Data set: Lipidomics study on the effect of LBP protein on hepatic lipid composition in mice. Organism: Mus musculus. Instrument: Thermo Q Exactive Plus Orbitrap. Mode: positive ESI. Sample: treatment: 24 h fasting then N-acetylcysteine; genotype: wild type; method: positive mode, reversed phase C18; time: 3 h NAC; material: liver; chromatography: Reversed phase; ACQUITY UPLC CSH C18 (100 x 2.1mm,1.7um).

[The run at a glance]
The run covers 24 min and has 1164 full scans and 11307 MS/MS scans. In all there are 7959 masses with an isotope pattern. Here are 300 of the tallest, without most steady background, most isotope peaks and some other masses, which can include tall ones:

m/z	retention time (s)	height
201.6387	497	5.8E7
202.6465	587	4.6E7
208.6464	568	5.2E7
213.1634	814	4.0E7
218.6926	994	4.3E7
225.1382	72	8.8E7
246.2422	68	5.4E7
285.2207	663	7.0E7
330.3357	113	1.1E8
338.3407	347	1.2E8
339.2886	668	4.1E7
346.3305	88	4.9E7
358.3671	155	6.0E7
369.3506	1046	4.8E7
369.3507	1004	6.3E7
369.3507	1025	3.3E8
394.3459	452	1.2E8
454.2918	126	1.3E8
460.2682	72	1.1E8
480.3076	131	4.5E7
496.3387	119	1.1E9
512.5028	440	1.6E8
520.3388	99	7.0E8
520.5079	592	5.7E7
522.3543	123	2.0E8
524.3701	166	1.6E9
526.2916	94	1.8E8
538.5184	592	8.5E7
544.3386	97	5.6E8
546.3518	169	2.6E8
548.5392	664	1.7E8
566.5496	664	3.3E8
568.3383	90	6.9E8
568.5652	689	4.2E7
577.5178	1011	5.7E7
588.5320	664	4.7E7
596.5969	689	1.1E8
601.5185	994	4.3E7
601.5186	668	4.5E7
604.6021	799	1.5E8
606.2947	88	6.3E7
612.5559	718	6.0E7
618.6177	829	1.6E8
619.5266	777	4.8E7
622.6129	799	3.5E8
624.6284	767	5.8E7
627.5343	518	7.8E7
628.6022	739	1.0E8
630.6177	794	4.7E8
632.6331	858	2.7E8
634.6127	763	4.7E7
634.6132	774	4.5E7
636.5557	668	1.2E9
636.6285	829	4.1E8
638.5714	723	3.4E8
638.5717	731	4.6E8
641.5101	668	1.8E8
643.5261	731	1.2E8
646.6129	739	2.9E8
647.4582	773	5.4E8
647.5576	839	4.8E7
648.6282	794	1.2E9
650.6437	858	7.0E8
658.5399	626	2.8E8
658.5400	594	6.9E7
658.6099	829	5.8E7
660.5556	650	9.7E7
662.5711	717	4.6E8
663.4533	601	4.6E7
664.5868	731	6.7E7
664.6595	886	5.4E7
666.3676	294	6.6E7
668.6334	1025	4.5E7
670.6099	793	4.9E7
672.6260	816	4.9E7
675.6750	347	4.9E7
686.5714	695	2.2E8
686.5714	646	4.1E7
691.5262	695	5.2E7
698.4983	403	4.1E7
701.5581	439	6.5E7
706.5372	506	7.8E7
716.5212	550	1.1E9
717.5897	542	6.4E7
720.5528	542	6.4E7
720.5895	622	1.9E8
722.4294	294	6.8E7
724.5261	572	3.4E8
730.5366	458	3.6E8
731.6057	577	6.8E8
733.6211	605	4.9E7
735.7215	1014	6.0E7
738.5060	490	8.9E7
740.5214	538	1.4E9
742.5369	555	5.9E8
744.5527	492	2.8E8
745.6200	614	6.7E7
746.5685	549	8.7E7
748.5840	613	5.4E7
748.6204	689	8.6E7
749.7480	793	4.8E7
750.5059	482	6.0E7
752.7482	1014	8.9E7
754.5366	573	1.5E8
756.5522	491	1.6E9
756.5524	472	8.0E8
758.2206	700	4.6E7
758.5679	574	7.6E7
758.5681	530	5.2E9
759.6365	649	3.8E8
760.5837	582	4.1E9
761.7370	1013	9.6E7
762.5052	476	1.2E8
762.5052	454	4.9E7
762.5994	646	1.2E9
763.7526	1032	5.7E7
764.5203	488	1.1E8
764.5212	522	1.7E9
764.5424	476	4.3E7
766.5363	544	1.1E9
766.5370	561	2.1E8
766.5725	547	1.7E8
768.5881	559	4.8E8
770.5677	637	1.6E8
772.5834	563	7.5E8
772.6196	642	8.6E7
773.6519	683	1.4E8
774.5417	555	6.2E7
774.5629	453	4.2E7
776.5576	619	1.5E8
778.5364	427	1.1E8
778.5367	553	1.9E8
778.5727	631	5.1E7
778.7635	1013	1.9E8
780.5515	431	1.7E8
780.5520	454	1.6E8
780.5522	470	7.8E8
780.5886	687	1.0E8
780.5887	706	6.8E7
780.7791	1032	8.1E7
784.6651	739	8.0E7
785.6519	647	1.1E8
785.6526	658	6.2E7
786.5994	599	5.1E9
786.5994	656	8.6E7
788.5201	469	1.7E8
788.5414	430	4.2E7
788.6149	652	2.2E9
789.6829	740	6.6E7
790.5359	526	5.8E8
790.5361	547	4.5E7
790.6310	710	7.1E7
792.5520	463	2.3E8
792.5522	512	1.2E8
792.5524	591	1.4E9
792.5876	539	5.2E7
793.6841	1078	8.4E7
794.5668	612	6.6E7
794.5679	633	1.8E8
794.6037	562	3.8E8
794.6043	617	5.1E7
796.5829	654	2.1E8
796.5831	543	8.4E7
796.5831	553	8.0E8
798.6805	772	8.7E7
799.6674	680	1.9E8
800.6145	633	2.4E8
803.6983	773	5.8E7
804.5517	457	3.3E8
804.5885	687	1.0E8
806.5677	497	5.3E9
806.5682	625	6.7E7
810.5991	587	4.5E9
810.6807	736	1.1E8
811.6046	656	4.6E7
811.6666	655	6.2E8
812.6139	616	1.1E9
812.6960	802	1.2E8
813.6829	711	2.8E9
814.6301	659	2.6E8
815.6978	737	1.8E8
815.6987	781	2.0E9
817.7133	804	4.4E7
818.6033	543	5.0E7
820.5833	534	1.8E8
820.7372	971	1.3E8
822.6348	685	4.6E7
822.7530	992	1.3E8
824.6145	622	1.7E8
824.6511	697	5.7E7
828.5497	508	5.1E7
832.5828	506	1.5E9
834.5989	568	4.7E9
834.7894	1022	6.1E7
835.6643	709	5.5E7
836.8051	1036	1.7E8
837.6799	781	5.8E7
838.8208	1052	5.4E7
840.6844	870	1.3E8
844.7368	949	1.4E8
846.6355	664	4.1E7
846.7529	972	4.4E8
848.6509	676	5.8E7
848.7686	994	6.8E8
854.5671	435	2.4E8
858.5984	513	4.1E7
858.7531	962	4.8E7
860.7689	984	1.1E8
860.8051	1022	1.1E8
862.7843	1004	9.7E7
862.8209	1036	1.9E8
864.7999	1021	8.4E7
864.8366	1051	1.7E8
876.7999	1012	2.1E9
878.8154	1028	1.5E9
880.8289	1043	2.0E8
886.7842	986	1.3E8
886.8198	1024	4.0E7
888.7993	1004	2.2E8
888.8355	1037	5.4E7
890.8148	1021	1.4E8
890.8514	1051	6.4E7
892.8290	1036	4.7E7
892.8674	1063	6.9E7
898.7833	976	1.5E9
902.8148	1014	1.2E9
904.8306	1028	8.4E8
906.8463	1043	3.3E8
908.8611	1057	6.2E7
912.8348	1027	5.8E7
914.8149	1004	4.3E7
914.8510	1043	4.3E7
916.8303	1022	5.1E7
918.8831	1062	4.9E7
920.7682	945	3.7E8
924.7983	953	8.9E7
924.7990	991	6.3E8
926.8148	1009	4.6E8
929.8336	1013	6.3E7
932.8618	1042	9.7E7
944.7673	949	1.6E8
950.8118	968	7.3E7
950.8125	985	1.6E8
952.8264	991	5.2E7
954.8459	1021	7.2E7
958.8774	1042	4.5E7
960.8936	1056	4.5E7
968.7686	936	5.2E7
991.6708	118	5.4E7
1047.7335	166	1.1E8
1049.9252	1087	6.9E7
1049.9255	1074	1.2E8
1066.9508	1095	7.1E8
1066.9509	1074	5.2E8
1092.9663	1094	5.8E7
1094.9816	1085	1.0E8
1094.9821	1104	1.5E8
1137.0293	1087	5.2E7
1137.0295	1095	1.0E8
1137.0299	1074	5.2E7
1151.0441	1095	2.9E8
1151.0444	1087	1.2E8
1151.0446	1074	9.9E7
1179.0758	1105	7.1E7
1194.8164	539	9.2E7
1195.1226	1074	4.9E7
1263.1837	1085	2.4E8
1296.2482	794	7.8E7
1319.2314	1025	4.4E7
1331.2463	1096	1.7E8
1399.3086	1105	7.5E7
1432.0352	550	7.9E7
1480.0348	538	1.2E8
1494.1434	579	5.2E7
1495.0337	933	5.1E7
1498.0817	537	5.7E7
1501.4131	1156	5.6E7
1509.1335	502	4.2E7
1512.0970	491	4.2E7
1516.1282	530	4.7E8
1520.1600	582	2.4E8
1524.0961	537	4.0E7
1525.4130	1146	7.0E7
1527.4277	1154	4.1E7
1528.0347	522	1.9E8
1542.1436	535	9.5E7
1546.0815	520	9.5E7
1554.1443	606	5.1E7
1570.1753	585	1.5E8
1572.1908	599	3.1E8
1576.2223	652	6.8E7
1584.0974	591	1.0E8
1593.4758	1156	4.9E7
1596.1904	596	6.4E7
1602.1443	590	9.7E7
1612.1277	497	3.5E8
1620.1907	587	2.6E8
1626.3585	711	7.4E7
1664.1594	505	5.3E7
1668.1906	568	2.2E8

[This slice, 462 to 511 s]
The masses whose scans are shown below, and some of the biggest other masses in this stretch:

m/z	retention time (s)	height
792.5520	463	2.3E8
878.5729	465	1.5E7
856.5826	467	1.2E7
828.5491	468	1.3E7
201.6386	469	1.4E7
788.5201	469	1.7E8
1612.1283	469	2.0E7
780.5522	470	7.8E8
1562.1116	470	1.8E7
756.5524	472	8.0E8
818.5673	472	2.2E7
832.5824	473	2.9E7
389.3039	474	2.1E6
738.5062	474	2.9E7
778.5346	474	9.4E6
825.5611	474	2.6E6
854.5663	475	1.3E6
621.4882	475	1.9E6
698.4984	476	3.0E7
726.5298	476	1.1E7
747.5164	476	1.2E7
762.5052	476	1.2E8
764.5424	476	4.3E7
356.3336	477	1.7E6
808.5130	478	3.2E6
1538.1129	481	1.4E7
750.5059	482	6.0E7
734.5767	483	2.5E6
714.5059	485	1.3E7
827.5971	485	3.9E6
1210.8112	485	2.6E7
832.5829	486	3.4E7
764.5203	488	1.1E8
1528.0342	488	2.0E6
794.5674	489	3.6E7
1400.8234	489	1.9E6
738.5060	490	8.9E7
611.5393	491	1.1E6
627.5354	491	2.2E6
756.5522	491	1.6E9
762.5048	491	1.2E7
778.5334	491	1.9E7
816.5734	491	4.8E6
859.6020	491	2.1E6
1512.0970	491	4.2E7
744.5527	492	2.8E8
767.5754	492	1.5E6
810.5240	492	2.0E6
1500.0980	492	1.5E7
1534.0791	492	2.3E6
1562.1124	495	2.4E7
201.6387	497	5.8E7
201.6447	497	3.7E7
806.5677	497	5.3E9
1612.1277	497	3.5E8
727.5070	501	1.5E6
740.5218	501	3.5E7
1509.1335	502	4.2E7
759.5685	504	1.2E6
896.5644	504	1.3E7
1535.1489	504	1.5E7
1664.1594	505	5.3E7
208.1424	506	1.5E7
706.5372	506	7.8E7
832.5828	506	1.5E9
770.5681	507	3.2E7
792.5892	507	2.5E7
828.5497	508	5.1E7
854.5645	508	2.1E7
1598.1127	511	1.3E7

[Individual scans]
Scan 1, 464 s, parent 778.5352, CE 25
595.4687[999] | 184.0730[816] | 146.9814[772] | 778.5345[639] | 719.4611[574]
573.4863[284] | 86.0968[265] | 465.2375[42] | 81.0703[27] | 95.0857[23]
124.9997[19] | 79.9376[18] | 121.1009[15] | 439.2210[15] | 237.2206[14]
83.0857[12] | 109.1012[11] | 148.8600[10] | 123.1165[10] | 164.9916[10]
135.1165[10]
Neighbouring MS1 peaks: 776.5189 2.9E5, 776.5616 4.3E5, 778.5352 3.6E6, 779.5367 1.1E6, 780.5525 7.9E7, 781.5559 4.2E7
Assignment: Ion C42H78NNaO8P+, likely [M+Na]+ of C42H78NO8P; structure open.
Assigned peaks: 86.0968 C5H12N+ | 146.9814 C2H5NaO4P+ | 465.2375 C23H39NaO6P+ | 719.4611 C39H69NaO8P+ (loss of C3H9N) | 778.5345 C42H78NNaO8P+ (precursor)

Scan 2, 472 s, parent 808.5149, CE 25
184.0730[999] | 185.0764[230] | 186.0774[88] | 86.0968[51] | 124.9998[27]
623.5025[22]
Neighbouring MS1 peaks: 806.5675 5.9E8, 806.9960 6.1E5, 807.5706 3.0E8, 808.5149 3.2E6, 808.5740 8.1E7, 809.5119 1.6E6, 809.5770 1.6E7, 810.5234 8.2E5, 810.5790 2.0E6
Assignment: Ion C44H75NO10P+, likely [M+H]+ of C44H74NO10P; structure open. A better scan would help confirm this. The spectrum may be mixed.
Assigned peaks: 86.0968 C5H12N+ | 184.0730 C5H15NO4P+

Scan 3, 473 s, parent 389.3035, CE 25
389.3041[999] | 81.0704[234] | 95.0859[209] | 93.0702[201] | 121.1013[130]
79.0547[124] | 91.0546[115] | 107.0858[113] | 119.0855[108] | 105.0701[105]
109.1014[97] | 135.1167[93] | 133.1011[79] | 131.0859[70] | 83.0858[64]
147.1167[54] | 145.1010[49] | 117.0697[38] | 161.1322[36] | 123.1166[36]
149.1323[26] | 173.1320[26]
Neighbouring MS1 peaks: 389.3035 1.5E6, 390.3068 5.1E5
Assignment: Ion formula C25H41O3+; adduct and structure open.
Assigned peaks: 79.0547 C6H7+ | 81.0704 C6H9+ | 83.0858 C6H11+ | 91.0546 C7H7+ | 93.0702 C7H9+ | 95.0859 C7H11+ | 105.0701 C8H9+ | 107.0858 C8H11+ | 109.1014 C8H13+ | 117.0697 C9H9+ | 119.0855 C9H11+ | 121.1013 C9H13+ | 123.1166 C9H15+ | 131.0859 C10H11+ | 133.1011 C10H13+ | 135.1167 C10H15+ | 145.1010 C11H13+ | 147.1167 C11H15+ | 149.1323 C11H17+ | 161.1322 C12H17+ | 173.1320 C13H17+ | 389.3041 C25H41O3+ (precursor)

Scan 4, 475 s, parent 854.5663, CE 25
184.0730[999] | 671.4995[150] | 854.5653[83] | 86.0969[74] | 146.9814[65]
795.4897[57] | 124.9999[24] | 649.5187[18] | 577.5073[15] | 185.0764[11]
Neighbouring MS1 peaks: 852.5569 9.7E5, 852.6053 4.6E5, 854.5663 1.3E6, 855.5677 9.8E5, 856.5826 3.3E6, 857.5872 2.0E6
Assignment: Ion formula C48H82NNaO8P+; adduct and structure open. Class: Glycerophospholipids.
Assigned peaks: 86.0969 C5H12N+ | 146.9814 C2H5NaO4P+ | 854.5653 C48H82NNaO8P+ (precursor)

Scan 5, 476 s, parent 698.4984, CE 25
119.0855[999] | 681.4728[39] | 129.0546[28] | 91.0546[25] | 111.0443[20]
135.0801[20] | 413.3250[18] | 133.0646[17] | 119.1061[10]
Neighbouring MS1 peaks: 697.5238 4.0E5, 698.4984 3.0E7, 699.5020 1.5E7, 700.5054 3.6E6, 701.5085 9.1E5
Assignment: Ion formula probably C42H68NO7+.
Assigned peaks: 119.0855 C9H11+

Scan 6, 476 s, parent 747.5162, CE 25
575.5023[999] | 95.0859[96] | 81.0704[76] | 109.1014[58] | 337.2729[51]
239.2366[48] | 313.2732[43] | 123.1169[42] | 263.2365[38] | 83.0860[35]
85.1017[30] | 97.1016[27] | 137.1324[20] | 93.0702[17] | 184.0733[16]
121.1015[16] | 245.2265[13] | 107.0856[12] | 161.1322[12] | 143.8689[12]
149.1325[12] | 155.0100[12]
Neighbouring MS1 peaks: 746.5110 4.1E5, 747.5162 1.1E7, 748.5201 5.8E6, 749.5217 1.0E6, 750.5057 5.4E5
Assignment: Ion C40H76O10P+, likely [M+H]+ of C40H75O10P; structure open.
Assigned peaks: 81.0704 C6H9+ | 95.0859 C7H11+ | 109.1014 C8H13+ | 123.1169 C9H15+ | 239.2366 C16H31O+ | 313.2732 C19H37O3+ | 337.2729 C21H37O3+ | 575.5023 C37H67O4+ (loss of C3H9O6P)

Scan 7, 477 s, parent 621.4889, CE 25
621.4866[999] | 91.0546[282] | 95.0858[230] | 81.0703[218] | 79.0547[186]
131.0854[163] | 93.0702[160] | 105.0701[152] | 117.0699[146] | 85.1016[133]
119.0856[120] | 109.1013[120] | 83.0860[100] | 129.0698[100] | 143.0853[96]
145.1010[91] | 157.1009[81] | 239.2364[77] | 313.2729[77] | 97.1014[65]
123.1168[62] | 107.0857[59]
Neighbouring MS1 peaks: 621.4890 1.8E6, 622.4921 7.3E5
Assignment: Precursor ion composition C41H65O4+; no structure assigned.
Assigned peaks: 79.0547 C6H7+ | 81.0703 C6H9+ | 83.0860 C6H11+ | 85.1016 C6H13+ | 91.0546 C7H7+ | 93.0702 C7H9+ | 95.0858 C7H11+ | 97.1014 C7H13+ | 105.0701 C8H9+ | 107.0857 C8H11+ | 109.1013 C8H13+ | 117.0699 C9H9+ | 119.0856 C9H11+ | 123.1168 C9H15+ | 129.0698 C10H9+ | 131.0854 C10H11+ | 143.0853 C11H11+ | 145.1010 C11H13+ | 157.1009 C12H13+ | 239.2364 C16H31O+ | 313.2729 C19H37O3+ | 621.4866 C41H65O4+ (precursor)

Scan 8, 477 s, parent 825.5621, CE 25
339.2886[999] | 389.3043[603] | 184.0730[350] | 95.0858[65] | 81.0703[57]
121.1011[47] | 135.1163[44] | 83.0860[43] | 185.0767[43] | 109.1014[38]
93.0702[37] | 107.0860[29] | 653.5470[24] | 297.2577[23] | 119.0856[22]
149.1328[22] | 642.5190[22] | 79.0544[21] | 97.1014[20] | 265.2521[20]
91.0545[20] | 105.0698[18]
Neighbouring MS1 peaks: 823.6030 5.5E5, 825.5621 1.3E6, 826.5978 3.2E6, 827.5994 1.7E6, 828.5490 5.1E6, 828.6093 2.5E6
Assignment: By mass alone: 95.0858 C7H11+, 81.0703 C6H9+. Formula: undetermined. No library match.

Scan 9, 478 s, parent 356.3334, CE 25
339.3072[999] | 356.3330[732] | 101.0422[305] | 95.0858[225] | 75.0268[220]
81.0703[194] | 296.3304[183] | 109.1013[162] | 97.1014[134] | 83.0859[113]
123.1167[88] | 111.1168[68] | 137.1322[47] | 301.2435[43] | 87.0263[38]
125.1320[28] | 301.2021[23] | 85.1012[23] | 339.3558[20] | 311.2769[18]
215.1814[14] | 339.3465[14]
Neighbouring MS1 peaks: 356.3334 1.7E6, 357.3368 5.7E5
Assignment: Mass differences fit NH3 to 339.3072. By mass alone: 123.1167 C9H15+, 111.1168 C8H15+, 109.1013 C8H13+, 97.1014 C7H13+, 95.0858 C7H11+, 83.0859 C6H11+, 81.0703 C6H9+. Ranked ion formulas (unconfirmed): C22H46NS+ 0.16. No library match.

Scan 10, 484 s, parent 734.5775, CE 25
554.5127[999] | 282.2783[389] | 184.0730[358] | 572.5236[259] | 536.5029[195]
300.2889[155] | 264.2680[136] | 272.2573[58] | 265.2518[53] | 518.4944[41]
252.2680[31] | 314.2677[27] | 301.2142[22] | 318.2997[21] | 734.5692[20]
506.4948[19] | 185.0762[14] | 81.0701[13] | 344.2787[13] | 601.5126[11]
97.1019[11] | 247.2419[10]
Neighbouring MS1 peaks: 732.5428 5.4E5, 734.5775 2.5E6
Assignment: [M+H]+ of HexCer 34:0;O4, C40H79NO10; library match, given at the level the spectrum supports.
Assigned peaks: 264.2680 C18H34N+ | 265.2518 C18H33O+ | 300.2889 C18H38NO2+ | 318.2997 C18H40NO3+ | 344.2787 C19H38NO4+ | 536.5029 C34H66NO3+ (loss of C6H14O7) | 554.5127 C34H68NO4+ (loss of C6H12O6)

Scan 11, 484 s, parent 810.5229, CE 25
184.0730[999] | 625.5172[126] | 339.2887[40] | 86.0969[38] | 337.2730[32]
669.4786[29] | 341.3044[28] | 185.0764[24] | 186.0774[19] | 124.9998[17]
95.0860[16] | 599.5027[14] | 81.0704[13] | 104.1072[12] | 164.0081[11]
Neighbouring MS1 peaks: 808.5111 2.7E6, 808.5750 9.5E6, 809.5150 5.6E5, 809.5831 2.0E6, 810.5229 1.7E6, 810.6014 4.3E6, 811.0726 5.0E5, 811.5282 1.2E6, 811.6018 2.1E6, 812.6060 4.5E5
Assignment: Ion formula C44H77NO10P+; adduct and structure open. Class: Glycerophospholipids.
Chance of each structure: CCCCCCCCCCCCCCCC(=O)OCC(COP(=O)([O-])OCC[N+](C)(C)C)OC(=O)CCCC=CCC1C=CC(=O)C1=CC1OC1CCCCC as [M+H]+ 0.10 | CCCCCC(=O)C=CC=CCCCCCCCC(=O)OCC(COP(=O)(O)OCC[N+](C)(C)C)OC(=O)CCCCCCCCc1oc(CCC)c(C)c1C as [M+H]+ 0.09 | CCC=CCC(O)C=CC=CCCCCCCCC(=O)OC(COC(=O)CCCCCCCCc1oc(CCC)c(C)c1C)COP(=O)(O)OCC[N+](C)(C)C as [M+H]+ 0.07 | CCC=CCC=CC=CC(O)CCCCCCCC(=O)OC(COC(=O)CCCCCCCCc1oc(CCC)c(C)c1C)COP(=O)(O)OCC[N+](C)(C)C as [M+H]+ 0.07 | CCCCCC=CC=CC(=O)CCCCCCCC(=O)OCC(COP(=O)(O)OCC[N+](C)(C)C)OC(=O)CCCCCCCCc1oc(CCC)c(C)c1C as [M+H]+ 0.07 | none of these 0.60
Assigned peaks: 184.0730 C5H15NO4P+ | 339.2887 C21H39O3+

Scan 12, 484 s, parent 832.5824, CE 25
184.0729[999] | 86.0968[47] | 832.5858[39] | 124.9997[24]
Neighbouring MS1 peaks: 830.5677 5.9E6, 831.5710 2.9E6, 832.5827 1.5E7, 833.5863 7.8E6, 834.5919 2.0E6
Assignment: Ion formula C46H84NNaO8P+; adduct and structure open. This ion alone may not settle the call.
Assigned peaks: 86.0968 C5H12N+ | 832.5858 C46H84NNaO8P+ (precursor)

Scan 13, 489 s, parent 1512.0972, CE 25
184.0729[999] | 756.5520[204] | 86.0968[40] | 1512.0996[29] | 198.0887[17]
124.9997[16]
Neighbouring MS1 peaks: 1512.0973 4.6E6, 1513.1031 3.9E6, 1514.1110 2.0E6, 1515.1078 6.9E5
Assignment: Likely the lipid PC 34:3 (C42H78NO8P, [2M+H]+). This ion alone may not settle the call.
Assigned peaks: 184.0729 C5H15NO4P+ | 1512.0996 C84H157N2O16P2+ (precursor)

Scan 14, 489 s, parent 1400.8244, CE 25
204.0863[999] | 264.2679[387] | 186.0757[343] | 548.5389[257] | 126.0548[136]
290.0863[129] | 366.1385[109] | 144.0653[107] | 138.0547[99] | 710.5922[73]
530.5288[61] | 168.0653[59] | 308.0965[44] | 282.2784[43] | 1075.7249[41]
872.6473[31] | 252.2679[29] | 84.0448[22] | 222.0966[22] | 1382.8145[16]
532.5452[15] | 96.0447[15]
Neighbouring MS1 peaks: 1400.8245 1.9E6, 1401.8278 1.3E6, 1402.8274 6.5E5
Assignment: Tentatively CCCCCCCCCCCCCC=CC(O)C(COC1OC(CO)C(OC2OC(CO)C(OC3OC(CO)C(O)C(O)C3NC(C)=O)C(OC3(C(=O)O)CC(O)C(NC(=O)CO)C(C(O)C(O)CO)O3)C2O)C(O)C1O)NC(=O)CCCCCCCCCCCCCCCCC or a related isomer (C67H121N3O27, [M+H]+).
Chance of each structure for C67H121N3O27 [M+H]+: CCCCCCCCCCCCCC=CC(O)C(COC1OC(CO)C(OC2OC(CO)C(OC3OC(CO)C(O)C(O)C3NC(C)=O)C(OC3(C(=O)O)CC(O)C(NC(=O)CO)C(C(O)C(O)CO)O3)C2O)C(O)C1O)NC(=O)CCCCCCCCCCCCCCCCC 0.35 | GM2 t18:0/18:1, CCCCCCCCCCCC=CCCCCC(=O)NC(COC1OC(CO)C(OC2OC(CO)C(OC3OC(CO)C(O)C(O)C3NC(C)=O)C(OC3(C(=O)O)CC(O)C(NC(C)=O)C(C(O)C(O)CO)O3)C2O)C(O)C1O)C(O)C(O)CCCCCCCCCCCCCC 0.21 | none of these 0.44
Assigned peaks: 126.0548 C6H8NO2+ | 138.0547 C7H8NO2+ | 144.0653 C6H10NO3+ | 168.0653 C8H10NO3+ | 186.0757 C8H12NO4+ | 204.0863 C8H14NO5+ | 264.2679 C18H34N+ | 282.2784 C18H36NO+ | 290.0863 C11H16NO8+ | 366.1385 C14H24NO10+ | 1075.7249 C56H103N2O17+

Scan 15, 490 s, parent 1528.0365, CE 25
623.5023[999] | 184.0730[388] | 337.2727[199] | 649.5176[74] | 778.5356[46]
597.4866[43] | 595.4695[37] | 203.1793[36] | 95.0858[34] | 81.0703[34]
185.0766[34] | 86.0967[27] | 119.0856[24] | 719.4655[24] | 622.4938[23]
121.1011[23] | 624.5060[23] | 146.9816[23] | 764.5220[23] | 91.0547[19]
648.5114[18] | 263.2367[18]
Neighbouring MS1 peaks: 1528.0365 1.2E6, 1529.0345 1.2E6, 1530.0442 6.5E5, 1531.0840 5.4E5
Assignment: Ion formula C86H149N2O16P2+; adduct and structure open. This ion alone may not settle the call. Some main peaks are unassigned, so the spectrum may be mixed.

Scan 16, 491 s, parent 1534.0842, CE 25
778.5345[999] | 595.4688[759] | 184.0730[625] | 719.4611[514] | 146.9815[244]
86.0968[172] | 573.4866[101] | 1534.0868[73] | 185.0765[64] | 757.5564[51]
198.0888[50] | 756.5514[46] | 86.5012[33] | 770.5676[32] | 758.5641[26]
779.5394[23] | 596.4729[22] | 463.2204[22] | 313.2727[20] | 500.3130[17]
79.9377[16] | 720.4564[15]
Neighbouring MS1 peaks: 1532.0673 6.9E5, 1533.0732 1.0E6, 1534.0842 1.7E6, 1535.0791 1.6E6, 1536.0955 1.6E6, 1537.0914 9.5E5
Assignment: Comes out with scan 13, and together they fit one molecule, C42H78NO8P, as [2M+H]+ there and [2M+Na]+ here. That would make the ion C84H156N2NaO16P2+.

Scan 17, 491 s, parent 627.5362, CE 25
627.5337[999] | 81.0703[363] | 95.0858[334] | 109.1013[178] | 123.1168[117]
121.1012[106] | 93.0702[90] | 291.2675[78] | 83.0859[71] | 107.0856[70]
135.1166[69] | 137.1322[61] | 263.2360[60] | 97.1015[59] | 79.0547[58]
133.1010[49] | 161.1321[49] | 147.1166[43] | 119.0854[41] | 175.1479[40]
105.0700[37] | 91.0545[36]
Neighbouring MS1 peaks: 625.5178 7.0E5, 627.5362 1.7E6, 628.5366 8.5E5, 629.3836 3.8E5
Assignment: Ion C41H71O4+, likely [M+H-H2O]+ of C41H72O5; structure open. Class: Glycerolipids.
Assigned peaks: 79.0547 C6H7+ | 81.0703 C6H9+ | 83.0859 C6H11+ | 91.0545 C7H7+ | 93.0702 C7H9+ | 95.0858 C7H11+ | 97.1015 C7H13+ | 105.0700 C8H9+ | 107.0856 C8H11+ | 109.1013 C8H13+ | 119.0854 C9H11+ | 121.1012 C9H13+ | 123.1168 C9H15+ | 133.1010 C10H13+ | 135.1166 C10H15+ | 137.1322 C10H17+ | 147.1166 C11H15+ | 161.1321 C12H17+ | 175.1479 C13H19+ | 291.2675 C20H35O+ | 627.5337 C41H71O4+ (precursor)

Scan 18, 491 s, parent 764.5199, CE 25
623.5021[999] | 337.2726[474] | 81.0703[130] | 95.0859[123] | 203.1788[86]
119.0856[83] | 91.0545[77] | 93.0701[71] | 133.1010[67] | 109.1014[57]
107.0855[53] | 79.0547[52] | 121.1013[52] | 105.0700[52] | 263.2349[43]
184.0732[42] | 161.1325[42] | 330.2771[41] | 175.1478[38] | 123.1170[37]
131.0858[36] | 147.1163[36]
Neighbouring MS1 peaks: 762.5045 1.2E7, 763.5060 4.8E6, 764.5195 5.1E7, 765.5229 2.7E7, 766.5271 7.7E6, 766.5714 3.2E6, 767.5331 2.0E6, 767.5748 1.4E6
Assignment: phosphatidylethanolamine; PE 38:6; C43H74NO8P; [M+H]+. Only the total of carbons and double bonds is known.
Assigned peaks: 79.0547 C6H7+ | 81.0703 C6H9+ | 91.0545 C7H7+ | 93.0701 C7H9+ | 95.0859 C7H11+ | 105.0700 C8H9+ | 107.0855 C8H11+ | 109.1014 C8H13+ | 119.0856 C9H11+ | 121.1013 C9H13+ | 133.1010 C10H13+ | 161.1325 C12H17+

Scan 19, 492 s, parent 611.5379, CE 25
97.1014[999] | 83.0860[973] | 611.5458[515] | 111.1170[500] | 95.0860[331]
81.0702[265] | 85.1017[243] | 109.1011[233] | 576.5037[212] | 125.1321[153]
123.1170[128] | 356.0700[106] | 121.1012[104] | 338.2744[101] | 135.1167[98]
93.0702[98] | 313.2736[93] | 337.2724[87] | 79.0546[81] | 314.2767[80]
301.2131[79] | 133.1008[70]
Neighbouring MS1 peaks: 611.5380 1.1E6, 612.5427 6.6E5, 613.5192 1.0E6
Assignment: Mass differences fit H2O + NH3 to 576.5037. By mass alone: 135.1167 C10H15+, 133.1008 C10H13+, 125.1321 C9H17+, 123.1170 C9H15+, 121.1012 C9H13+, 111.1170 C8H15+, 109.1011 C8H13+, 97.1014 C7H13+, 95.0860 C7H11+, 93.0702 C7H9+, 85.1017 C6H13+, 83.0860 C6H11+, 81.0702 C6H9+, 79.0546 C6H7+. Formula: undetermined. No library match.

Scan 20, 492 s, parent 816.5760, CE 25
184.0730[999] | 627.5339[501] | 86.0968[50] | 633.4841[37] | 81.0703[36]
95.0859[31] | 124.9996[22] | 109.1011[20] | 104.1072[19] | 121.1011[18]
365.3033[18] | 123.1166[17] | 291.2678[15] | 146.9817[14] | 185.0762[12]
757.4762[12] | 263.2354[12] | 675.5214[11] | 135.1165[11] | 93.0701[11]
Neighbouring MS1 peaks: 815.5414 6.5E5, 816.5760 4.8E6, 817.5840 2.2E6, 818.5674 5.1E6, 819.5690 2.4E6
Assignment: Ion formula probably C44H83NO10P+.
Assigned peaks: 184.0730 C5H15NO4P+ | 627.5339 C41H71O4+

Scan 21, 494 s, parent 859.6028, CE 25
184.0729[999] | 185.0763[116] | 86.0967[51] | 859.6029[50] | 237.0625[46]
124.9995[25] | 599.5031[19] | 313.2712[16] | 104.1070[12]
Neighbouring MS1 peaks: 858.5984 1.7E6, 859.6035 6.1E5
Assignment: Likely the lipid PC 42:8 (C50H84NO8P, [M+H]+). What was isolated is the M+1 isotope of that ion.

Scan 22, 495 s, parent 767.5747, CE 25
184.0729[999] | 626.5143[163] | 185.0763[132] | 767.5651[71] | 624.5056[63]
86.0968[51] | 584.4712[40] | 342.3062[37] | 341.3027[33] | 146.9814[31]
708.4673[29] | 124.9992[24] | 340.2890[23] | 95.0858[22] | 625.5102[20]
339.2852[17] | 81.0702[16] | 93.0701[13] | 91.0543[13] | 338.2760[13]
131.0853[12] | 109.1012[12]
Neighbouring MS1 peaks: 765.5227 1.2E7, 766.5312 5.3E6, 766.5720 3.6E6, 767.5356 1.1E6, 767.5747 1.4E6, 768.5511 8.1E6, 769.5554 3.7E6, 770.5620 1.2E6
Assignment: Ion formula probably C44H81NO7P+. What was isolated is the M+1 isotope of that ion.

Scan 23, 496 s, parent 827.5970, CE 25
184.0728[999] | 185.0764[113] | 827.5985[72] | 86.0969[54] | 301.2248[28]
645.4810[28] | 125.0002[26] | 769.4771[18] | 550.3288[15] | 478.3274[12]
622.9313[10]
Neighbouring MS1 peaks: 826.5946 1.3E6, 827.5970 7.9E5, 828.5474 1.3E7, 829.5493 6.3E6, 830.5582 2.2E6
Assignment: Likely the lipid PC 38:4;O (C46H84NO9P, [M+H]+). What was isolated is the M+1 isotope of that ion.

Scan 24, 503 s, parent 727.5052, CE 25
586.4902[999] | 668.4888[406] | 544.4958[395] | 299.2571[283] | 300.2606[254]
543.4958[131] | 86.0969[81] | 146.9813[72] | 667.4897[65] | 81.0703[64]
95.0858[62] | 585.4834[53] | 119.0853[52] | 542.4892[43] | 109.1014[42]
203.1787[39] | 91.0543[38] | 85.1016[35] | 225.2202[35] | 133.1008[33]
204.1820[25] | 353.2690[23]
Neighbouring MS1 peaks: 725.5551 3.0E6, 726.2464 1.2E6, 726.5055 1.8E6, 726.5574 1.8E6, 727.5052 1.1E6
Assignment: Mass differences fit C2H8NO4P to 586.4902. By mass alone: 119.0853 C9H11+, 95.0858 C7H11+, 86.0969 C5H12N+, 81.0703 C6H9+. Formula: undetermined. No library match.

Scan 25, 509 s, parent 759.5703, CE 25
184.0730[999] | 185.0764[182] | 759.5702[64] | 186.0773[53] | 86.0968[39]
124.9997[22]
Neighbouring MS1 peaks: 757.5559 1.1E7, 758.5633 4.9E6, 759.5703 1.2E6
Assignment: Lipid PC 34:2 (C42H80NO8P, [M+H]+); chains and positions are not fixed. What was isolated is the M+1 isotope of that ion.

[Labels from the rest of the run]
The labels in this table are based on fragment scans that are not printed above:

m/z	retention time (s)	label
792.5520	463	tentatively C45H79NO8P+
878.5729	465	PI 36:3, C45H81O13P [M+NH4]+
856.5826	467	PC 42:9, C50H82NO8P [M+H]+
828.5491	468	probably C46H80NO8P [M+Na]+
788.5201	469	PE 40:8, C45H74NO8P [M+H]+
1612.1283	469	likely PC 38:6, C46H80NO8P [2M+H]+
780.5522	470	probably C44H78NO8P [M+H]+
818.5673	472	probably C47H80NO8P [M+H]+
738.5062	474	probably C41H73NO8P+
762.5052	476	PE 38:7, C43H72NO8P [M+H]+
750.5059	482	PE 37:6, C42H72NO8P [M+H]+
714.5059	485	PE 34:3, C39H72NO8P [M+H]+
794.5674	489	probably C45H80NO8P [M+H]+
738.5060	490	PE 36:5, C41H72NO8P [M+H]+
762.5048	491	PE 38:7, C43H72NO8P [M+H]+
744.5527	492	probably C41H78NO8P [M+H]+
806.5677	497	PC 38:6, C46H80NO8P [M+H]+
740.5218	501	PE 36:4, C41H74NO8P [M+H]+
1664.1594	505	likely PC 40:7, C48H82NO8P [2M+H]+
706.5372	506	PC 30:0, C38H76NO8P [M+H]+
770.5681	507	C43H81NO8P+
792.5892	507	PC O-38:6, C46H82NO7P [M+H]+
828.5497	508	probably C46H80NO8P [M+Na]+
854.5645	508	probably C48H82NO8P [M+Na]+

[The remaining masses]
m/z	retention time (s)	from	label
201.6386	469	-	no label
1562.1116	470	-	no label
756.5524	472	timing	probably [M+H]+ of the molecule that gives 778.5346 (C42H78NO8P)
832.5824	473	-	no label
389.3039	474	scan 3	C25H41O3+
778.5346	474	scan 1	probably C42H78NO8P [M+Na]+
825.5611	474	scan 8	no label
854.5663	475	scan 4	C48H82NNaO8P+
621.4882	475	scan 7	C41H65O4+
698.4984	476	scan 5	tentatively C42H68NO7+
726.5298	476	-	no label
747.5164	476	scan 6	probably C40H75O10P [M+H]+
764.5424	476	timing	probably [M+NH4]+ of the molecule that gives 747.5164 (C40H75O10P)
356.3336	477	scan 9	no label
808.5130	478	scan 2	probably C44H74NO10P [M+H]+ (the spectrum may be mixed)
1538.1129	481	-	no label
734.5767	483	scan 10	putatively HexCer 34:0;O4, C40H79NO10 [M+H]+
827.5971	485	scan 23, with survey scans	probably an isotope peak of 826.5941
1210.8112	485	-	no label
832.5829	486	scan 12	probably C46H84NNaO8P+
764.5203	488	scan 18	PE 38:6, C43H74NO8P [M+H]+
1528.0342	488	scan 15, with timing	probably [2M+H]+ of the molecule that gives 764.5203 (PE 38:6)
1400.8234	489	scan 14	tentatively CCCCCCCCCCCCCC=CC(O)C(COC1OC(CO)C(OC2OC(CO)C(OC3OC(CO)C(O)C(O)C3NC(C)=O)C(OC3(C(=O)O)CC(O)C(NC(=O)CO)C(C(O)C(O)CO)O3)C2O)C(O)C1O)NC(=O)CCCCCCCCCCCCCCCCC or an isomer, C67H121N3O27 [M+H]+
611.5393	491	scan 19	no label
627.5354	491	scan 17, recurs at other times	probably C41H72O5 [M+H-H2O]+ (perhaps background, or a peak's tail)
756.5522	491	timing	probably [M+H]+ of the molecule that gives 1512.0970 (likely PC 34:3)
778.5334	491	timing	probably [M+Na]+ of the molecule that gives 1512.0970 (likely PC 34:3)
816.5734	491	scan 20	tentatively C44H83NO10P+
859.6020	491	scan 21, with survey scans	probably an isotope peak of 858.5991
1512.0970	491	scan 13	likely PC 34:3, C42H78NO8P [2M+H]+
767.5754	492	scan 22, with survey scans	probably an isotope peak of 766.5716
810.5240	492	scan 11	C44H77NO10P+
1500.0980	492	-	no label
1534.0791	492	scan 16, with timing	probably [2M+Na]+ of the molecule that gives 1512.0970 (likely PC 34:3)
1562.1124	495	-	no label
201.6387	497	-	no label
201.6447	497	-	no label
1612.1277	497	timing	probably [2M+H]+ of the molecule that gives 806.5677 (PC 38:6)
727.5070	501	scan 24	no label
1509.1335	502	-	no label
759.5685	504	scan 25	perhaps an isotope peak of C42H81NO8P+
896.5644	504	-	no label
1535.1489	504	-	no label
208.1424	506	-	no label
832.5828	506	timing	probably [M+H]+ of the molecule that gives 1664.1594 (likely PC 40:7)
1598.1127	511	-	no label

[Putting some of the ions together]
- At 474 s, 2 masses probably come from one molecule, C42H78NO8P: 778.5346 [M+Na]+ and 756.5524 [M+H]+.
- At 476 s, 2 masses probably come from one molecule, C40H75O10P: 747.5164 [M+H]+ and 764.5424 [M+NH4]+.
- At 488 s, 2 masses probably come from one molecule, PE 38:6 (C43H74NO8P): 764.5203 [M+H]+ and 1528.0342 [2M+H]+.
- At 491 s, 4 masses probably come from one molecule, likely PC 34:3 (C42H78NO8P): 1512.0970 [2M+H]+, 756.5522 [M+H]+, 778.5334 [M+Na]+ and 1534.0791 [2M+Na]+.
- At 497 s, 2 masses probably come from one molecule, PC 38:6 (C46H80NO8P): 806.5677 [M+H]+ and 1612.1277 [2M+H]+.
- At 505 s, 2 masses probably come from one molecule, likely PC 40:7 (C48H82NO8P): 1664.1594 [2M+H]+ and 832.5828 [M+H]+.